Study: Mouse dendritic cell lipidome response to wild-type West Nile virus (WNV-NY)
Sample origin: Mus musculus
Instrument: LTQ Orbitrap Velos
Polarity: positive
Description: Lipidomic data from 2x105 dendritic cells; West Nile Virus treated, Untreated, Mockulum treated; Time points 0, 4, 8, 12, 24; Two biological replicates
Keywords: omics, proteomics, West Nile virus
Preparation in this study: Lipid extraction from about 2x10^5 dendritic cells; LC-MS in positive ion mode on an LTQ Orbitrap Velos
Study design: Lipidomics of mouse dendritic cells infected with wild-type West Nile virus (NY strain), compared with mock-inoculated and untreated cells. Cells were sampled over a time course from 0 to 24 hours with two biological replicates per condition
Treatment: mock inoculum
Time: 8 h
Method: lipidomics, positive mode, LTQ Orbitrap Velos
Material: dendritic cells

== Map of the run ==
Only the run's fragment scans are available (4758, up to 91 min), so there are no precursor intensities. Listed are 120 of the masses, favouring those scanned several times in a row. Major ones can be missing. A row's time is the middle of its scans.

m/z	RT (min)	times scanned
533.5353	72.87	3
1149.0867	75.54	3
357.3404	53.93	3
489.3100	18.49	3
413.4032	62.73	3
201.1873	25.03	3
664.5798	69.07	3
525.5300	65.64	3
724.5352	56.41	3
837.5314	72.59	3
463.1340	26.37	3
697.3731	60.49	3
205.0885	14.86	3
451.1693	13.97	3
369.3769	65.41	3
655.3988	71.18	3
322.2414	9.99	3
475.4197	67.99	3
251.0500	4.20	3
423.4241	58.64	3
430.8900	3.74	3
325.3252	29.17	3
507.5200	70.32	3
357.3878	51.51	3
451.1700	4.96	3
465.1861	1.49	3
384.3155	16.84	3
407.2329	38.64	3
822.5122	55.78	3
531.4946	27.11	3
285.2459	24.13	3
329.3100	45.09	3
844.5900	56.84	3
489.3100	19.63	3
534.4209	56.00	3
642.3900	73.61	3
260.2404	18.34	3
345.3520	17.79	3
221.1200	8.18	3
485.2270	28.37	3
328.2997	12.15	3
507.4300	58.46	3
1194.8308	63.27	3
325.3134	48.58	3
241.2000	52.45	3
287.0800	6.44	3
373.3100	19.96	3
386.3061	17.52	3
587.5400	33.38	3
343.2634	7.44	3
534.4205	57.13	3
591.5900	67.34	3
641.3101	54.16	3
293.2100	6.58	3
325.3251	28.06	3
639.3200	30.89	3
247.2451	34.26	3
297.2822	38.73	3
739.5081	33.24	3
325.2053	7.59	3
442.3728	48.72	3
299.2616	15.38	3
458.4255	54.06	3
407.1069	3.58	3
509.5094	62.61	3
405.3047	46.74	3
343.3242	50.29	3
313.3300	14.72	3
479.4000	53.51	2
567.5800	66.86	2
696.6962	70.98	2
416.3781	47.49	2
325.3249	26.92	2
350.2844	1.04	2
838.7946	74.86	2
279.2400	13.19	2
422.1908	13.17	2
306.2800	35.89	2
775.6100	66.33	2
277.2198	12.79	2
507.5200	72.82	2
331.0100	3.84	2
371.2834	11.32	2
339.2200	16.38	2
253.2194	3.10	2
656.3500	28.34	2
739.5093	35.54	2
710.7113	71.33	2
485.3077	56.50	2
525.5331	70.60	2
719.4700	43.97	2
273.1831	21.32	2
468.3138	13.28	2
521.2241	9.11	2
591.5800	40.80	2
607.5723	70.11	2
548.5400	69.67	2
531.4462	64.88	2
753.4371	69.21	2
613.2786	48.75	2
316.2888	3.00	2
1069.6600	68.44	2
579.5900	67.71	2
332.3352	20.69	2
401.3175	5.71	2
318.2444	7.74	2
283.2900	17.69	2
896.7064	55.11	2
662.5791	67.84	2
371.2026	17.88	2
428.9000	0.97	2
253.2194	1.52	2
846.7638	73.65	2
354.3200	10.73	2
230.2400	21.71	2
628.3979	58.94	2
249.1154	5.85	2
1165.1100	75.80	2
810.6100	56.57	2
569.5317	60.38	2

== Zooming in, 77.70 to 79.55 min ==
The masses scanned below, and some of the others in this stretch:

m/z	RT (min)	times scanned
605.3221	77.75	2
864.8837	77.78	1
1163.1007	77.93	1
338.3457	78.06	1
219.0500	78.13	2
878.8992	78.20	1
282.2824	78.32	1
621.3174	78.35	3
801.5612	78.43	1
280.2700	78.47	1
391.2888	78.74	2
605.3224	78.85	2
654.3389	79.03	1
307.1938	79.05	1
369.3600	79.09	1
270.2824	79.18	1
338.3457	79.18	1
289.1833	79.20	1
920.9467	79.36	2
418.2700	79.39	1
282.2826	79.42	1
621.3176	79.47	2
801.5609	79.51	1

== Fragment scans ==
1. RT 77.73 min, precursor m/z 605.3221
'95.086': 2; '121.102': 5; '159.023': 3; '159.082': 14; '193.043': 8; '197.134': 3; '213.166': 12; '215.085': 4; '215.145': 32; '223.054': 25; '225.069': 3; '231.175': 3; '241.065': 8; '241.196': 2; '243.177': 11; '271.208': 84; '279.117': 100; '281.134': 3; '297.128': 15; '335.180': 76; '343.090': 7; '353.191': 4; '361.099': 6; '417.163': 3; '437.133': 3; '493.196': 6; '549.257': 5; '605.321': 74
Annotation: Peaks explained: 271.208 C19H27O+, 215.145 C15H19O+, 213.166 C16H21+, 159.082 C11H11O+. Bis (2,4-di-tert-butylphenyl) pentaerythritol diphosphite, CC(C)(C)c1ccc(OP2OCC3(CO2)COP(Oc2ccc(C(C)(C)C)cc2C(C)(C)C)OC3)c(C(C)(C)C)c1 or a close isomer (C33H50O6P2, [M+H]+). (p = 0.91).
Candidates for C33H50O6P2 [M+H]+, with the chance of each:
- Bis (2,4-di-tert-butylphenyl) pentaerythritol diphosphite, CC(C)(C)c1ccc(OP2OCC3(CO2)COP(Oc2ccc(C(C)(C)C)cc2C(C)(C)C)OC3)c(C(C)(C)C)c1 (0.38)
- other (0.62)

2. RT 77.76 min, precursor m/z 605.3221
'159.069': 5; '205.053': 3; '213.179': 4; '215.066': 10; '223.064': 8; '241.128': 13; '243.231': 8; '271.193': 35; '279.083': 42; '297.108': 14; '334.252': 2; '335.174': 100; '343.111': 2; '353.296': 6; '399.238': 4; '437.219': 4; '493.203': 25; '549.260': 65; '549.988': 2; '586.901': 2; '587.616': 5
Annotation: [M+H]+ of C33H50O6P2, probably Bis (2,4-di-tert-butylphenyl) pentaerythritol diphosphite, CC(C)(C)c1ccc(OP2OCC3(CO2)COP(Oc2ccc(C(C)(C)C)cc2C(C)(C)C)OC3)c(C(C)(C)C)c1. (p = 0.73). Class: Benzene and substituted derivatives. A better scan would help confirm this.
Candidates for C33H50O6P2 [M+H]+, with the chance of each:
- Bis (2,4-di-tert-butylphenyl) pentaerythritol diphosphite, CC(C)(C)c1ccc(OP2OCC3(CO2)COP(Oc2ccc(C(C)(C)C)cc2C(C)(C)C)OC3)c(C(C)(C)C)c1 (0.73)
- other (0.27)

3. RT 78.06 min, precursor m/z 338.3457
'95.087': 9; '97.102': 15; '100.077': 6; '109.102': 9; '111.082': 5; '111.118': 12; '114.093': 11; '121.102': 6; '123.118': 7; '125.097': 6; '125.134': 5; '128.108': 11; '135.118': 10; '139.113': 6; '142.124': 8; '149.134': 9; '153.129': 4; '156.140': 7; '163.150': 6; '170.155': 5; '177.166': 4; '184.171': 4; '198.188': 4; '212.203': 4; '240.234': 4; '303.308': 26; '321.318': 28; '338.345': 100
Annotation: Assigned ions: 321.318 C22H41O+, 303.308 C22H39+, 97.102 C7H13+. Likely formula C22H43NO ([M+H]+, ion C22H44NO+). (p = 0.98)

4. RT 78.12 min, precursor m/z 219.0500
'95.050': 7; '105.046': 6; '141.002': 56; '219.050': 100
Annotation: Fragment formulas: 141.002 C6H5O2S+, 95.050 C6H7O+. Likely formula C12H10O2S ([M+H]+, ion C12H11O2S+). (p = 0.98). Class: Benzene and substituted derivatives.
Candidates for C12H10O2S [M+H]+, with the chance of each:
- Diphenylsulfone, O=S(=O)(c1ccccc1)c1ccccc1 (0.44)
- other (0.56)

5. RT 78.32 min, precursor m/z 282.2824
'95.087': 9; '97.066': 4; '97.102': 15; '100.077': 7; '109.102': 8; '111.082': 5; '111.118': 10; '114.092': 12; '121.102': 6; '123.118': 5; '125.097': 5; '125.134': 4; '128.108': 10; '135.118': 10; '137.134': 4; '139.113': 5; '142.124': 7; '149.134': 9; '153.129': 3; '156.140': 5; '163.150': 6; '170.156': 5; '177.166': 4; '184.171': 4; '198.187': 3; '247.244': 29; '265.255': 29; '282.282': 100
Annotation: Assigned ions: 265.255 C18H33O+, 247.244 C18H31+, 97.102 C7H13+. Tentatively the lipid FA 18:1 amide (C18H35NO, [M+H]+). (p = 0.53)

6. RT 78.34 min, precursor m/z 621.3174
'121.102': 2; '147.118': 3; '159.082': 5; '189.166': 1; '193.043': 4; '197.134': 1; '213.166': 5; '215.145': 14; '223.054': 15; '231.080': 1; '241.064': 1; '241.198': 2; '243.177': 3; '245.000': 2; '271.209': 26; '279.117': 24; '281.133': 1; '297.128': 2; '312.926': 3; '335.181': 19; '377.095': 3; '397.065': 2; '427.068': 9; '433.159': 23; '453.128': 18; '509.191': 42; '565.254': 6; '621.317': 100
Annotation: Assigned product ions: 509.191 C25H35O7P2+, 433.159 C19H31O7P2+, 271.209 C19H27O+. Likely formula C33H50O7P2 ([M+H]+, ion C33H51O7P2+). (p = 0.96)

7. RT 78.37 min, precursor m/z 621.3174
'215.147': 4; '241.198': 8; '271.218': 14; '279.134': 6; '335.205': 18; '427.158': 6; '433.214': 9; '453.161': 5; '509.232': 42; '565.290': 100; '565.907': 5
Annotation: Likely formula C33H50O7P2 ([M+H]+, ion C33H51O7P2+). (p = 0.89). Class: Benzene and substituted derivatives. A better scan would help confirm this.
Candidates for C33H50O7P2 [M+H]+, with the chance of each:
- CC(C)(C)c1ccc(OP2OCC3(CO2)COP(=O)(Oc2ccc(C(C)(C)C)cc2C(C)(C)C)OC3)c(C(C)(C)C)c1 (0.29)
- CC(C)(C)c1ccc(OP2(=O)OCC3(CO2)COP(=O)(c2ccc(C(C)(C)C)cc2C(C)(C)C)OC3)c(C(C)(C)C)c1 (in silico) (0.03)
- other (0.68)

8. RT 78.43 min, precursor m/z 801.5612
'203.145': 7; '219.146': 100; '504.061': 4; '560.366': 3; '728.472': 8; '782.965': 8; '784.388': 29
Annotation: [M+NH4]+ of C48H69N3O6; probably Irganox 3114, CC(C)(C)c1cc(Cn2c(=O)n(Cc3cc(C(C)(C)C)c(O)c(C(C)(C)C)c3)c(=O)n(Cc3cc(C(C)(C)C)c(O)c(C(C)(C)C)c3)c2=O)cc(C(C)(C)C)c1O or a near isomer. A better scan would help confirm this. (p = 0.71).
Candidates for C48H69N3O6 [M+NH4]+, with the chance of each:
- Irganox 3114, CC(C)(C)c1cc(Cn2c(=O)n(Cc3cc(C(C)(C)C)c(O)c(C(C)(C)C)c3)c(=O)n(Cc3cc(C(C)(C)C)c(O)c(C(C)(C)C)c3)c2=O)cc(C(C)(C)C)c1O (0.38)
- CC(C)Cc1cc(Cn2c(=O)n(Cc3cc(CC(C)C)c(O)c(C(C)(C)C)c3)c(=O)n(Cc3cc(CC(C)C)c(O)c(C(C)(C)C)c3)c2=O)cc(C(C)(C)C)c1O (0.03)
- other (0.59)

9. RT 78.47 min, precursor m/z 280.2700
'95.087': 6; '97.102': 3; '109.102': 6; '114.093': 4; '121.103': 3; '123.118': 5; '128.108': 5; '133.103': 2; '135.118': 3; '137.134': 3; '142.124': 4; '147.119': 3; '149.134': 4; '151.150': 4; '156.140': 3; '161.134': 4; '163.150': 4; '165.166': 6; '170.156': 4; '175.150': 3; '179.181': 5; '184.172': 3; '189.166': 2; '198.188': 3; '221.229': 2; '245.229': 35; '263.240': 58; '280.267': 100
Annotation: No annotation.

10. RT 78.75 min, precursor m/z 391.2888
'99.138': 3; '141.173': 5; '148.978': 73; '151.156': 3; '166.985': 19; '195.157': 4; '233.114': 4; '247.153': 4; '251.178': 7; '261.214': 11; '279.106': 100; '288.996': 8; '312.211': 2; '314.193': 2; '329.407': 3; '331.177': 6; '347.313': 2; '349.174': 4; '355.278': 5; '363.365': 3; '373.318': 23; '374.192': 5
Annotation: Ion formula probably C24H39O4+. A better scan would help confirm this. Much of the strong signal is not assigned to this ion.

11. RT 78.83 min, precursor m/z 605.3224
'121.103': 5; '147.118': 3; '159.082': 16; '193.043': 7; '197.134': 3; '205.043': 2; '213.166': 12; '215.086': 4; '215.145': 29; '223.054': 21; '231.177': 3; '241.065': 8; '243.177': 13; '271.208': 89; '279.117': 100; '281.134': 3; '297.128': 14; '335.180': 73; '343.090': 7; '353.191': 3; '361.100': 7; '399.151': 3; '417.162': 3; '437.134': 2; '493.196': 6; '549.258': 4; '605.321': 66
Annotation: Peaks explained: 271.208 C19H27O+, 215.145 C15H19O+, 159.082 C11H11O+. Bis (2,4-di-tert-butylphenyl) pentaerythritol diphosphite, CC(C)(C)c1ccc(OP2OCC3(CO2)COP(Oc2ccc(C(C)(C)C)cc2C(C)(C)C)OC3)c(C(C)(C)C)c1 or a close isomer (C33H50O6P2, [M+H]+). (p = 0.91).
Candidates for C33H50O6P2 [M+H]+, with the chance of each:
- Bis (2,4-di-tert-butylphenyl) pentaerythritol diphosphite, CC(C)(C)c1ccc(OP2OCC3(CO2)COP(Oc2ccc(C(C)(C)C)cc2C(C)(C)C)OC3)c(C(C)(C)C)c1 (0.38)
- other (0.62)

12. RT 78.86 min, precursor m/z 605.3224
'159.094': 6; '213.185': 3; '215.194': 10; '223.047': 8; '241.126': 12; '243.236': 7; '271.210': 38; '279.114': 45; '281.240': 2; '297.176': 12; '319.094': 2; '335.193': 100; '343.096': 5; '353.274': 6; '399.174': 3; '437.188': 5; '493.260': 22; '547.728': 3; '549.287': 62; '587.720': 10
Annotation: [M+H]+ of C33H50O6P2, probably Bis (2,4-di-tert-butylphenyl) pentaerythritol diphosphite, CC(C)(C)c1ccc(OP2OCC3(CO2)COP(Oc2ccc(C(C)(C)C)cc2C(C)(C)C)OC3)c(C(C)(C)C)c1. A better scan would help confirm this. (p = 0.73).
Candidates for C33H50O6P2 [M+H]+, with the chance of each:
- Bis (2,4-di-tert-butylphenyl) pentaerythritol diphosphite, CC(C)(C)c1ccc(OP2OCC3(CO2)COP(Oc2ccc(C(C)(C)C)cc2C(C)(C)C)OC3)c(C(C)(C)C)c1 (0.73)
- other (0.27)

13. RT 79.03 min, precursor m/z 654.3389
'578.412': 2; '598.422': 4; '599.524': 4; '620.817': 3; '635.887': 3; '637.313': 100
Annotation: Candidate ion formulas, none certain: C42H44N3O4+, score 0.32; C35H48N3O9+, score 0.13. Mass differences fit NH3 to 637.313.

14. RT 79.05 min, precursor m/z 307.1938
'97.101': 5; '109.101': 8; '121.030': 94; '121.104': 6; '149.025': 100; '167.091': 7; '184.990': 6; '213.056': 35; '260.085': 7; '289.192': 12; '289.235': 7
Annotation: Fragments with one fitting formula: 121.104 C9H13+, 97.101 C7H13+.

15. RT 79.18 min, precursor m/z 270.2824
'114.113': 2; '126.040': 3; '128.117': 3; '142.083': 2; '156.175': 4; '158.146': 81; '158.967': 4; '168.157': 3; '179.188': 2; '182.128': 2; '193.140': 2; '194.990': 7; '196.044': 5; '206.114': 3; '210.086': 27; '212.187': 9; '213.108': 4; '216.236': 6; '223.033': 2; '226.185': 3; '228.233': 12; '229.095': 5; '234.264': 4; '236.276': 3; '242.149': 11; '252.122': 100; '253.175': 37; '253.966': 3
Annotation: Ion formula probably C17H36NO+. A better scan would help confirm this. Much of the strong signal is not assigned to this ion.

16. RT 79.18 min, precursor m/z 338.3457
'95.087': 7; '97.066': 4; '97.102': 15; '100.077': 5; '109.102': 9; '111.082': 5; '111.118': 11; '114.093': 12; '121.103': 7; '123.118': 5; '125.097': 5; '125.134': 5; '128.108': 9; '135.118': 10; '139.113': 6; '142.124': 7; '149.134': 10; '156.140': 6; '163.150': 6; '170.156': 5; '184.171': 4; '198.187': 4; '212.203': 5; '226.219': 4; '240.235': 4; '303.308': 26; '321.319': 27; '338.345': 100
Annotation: Fragments: 321.319 C22H41O+, 303.308 C22H39+. Likely formula C22H43NO ([M+H]+, ion C22H44NO+). (p = 0.98) Class: Fatty Acyls.

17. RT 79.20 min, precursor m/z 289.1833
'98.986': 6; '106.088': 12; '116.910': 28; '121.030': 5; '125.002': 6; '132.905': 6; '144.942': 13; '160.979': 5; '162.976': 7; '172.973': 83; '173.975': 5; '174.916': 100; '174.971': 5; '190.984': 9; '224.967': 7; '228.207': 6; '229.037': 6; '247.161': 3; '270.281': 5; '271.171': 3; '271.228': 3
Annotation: Ion formula probably C18H25O3+. A better scan would help confirm this.

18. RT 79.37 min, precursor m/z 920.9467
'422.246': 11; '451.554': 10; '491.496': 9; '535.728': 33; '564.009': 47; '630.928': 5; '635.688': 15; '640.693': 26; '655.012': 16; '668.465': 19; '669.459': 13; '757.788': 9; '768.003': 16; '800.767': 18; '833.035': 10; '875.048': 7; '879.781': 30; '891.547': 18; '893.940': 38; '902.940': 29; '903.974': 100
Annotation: Mass differences fit H2O to 902.940, HCN to 893.940.

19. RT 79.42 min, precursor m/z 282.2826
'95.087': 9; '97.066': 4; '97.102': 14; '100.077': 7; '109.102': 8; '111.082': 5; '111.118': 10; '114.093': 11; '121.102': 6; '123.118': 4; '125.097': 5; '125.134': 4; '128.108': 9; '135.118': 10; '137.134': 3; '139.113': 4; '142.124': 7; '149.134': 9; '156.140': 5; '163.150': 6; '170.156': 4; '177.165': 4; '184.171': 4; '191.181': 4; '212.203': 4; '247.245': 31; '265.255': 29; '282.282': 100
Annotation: Fragments: 265.255 C18H33O+, 247.245 C18H31+, 114.093 C6H12NO+, 97.102 C7H13+. Tentatively the lipid FA 18:1 amide (C18H35NO, [M+H]+). (p = 0.53)

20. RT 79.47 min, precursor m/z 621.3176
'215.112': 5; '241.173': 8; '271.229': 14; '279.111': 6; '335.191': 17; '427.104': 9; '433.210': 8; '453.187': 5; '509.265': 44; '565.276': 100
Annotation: The ion is C33H51O7P2+. A better scan would help confirm this. Much of the strong signal is not assigned to this ion.

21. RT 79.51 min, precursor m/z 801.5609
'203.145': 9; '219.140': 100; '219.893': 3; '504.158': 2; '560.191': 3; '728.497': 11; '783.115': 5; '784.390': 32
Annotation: [M+NH4]+ of C48H69N3O6; probably Irganox 3114, CC(C)(C)c1cc(Cn2c(=O)n(Cc3cc(C(C)(C)C)c(O)c(C(C)(C)C)c3)c(=O)n(Cc3cc(C(C)(C)C)c(O)c(C(C)(C)C)c3)c2=O)cc(C(C)(C)C)c1O or a near isomer. A better scan would help confirm this. (p = 0.71).
Candidates for C48H69N3O6 [M+NH4]+, with the chance of each:
- Irganox 3114, CC(C)(C)c1cc(Cn2c(=O)n(Cc3cc(C(C)(C)C)c(O)c(C(C)(C)C)c3)c(=O)n(Cc3cc(C(C)(C)C)c(O)c(C(C)(C)C)c3)c2=O)cc(C(C)(C)C)c1O (0.38)
- CC(C)Cc1cc(Cn2c(=O)n(Cc3cc(CC(C)C)c(O)c(C(C)(C)C)c3)c(=O)n(Cc3cc(CC(C)C)c(O)c(C(C)(C)C)c3)c2=O)cc(C(C)(C)C)c1O (0.03)
- other (0.59)

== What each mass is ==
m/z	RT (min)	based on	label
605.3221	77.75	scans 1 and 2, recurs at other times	Bis (2,4-di-tert-butylphenyl) pentaerythritol diphosphite or an isomer, C33H50O6P2 [M+H]+, usually a lab contaminant (perhaps background, or a peak's tail)
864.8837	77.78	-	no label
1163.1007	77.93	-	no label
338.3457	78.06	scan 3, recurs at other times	probably C22H43NO [M+H]+ (perhaps background, or a peak's tail)
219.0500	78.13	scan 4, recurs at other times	probably C12H10O2S [M+H]+ (perhaps background, or a peak's tail)
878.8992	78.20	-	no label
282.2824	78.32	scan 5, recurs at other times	tentatively FA 18:1 amide, C18H35NO [M+H]+, usually a lab contaminant (perhaps background, or a peak's tail)
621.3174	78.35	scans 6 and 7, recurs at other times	probably C33H50O7P2 [M+H]+ (perhaps background, or a peak's tail)
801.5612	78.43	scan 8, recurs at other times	likely Irganox 3114 or an isomer, C48H69N3O6 [M+NH4]+, usually a lab contaminant (perhaps background, or a peak's tail)
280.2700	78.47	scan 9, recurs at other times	no label (perhaps background, or a peak's tail)
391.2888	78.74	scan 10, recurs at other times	tentatively C24H39O4+ (the spectrum may be mixed) (perhaps background, or a peak's tail)
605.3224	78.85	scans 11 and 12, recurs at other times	Bis (2,4-di-tert-butylphenyl) pentaerythritol diphosphite or an isomer, C33H50O6P2 [M+H]+, usually a lab contaminant (perhaps background, or a peak's tail)
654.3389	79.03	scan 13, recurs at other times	no label (perhaps background, or a peak's tail)
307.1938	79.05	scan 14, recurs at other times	no label (perhaps background, or a peak's tail)
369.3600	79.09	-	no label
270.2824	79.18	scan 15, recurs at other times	tentatively C17H36NO+ (the spectrum may be mixed) (perhaps background, or a peak's tail)
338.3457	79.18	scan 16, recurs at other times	probably C22H43NO [M+H]+ (perhaps background, or a peak's tail)
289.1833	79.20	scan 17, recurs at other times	tentatively C18H25O3+ (perhaps background, or a peak's tail)
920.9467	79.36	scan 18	no label
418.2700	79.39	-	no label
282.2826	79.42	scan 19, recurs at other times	tentatively FA 18:1 amide, C18H35NO [M+H]+, usually a lab contaminant (perhaps background, or a peak's tail)
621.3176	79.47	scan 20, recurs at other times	probably C33H51O7P2+ (the spectrum may be mixed) (perhaps background, or a peak's tail)
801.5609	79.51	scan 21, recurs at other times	likely Irganox 3114 or an isomer, C48H69N3O6 [M+NH4]+, usually a lab contaminant (perhaps background, or a peak's tail)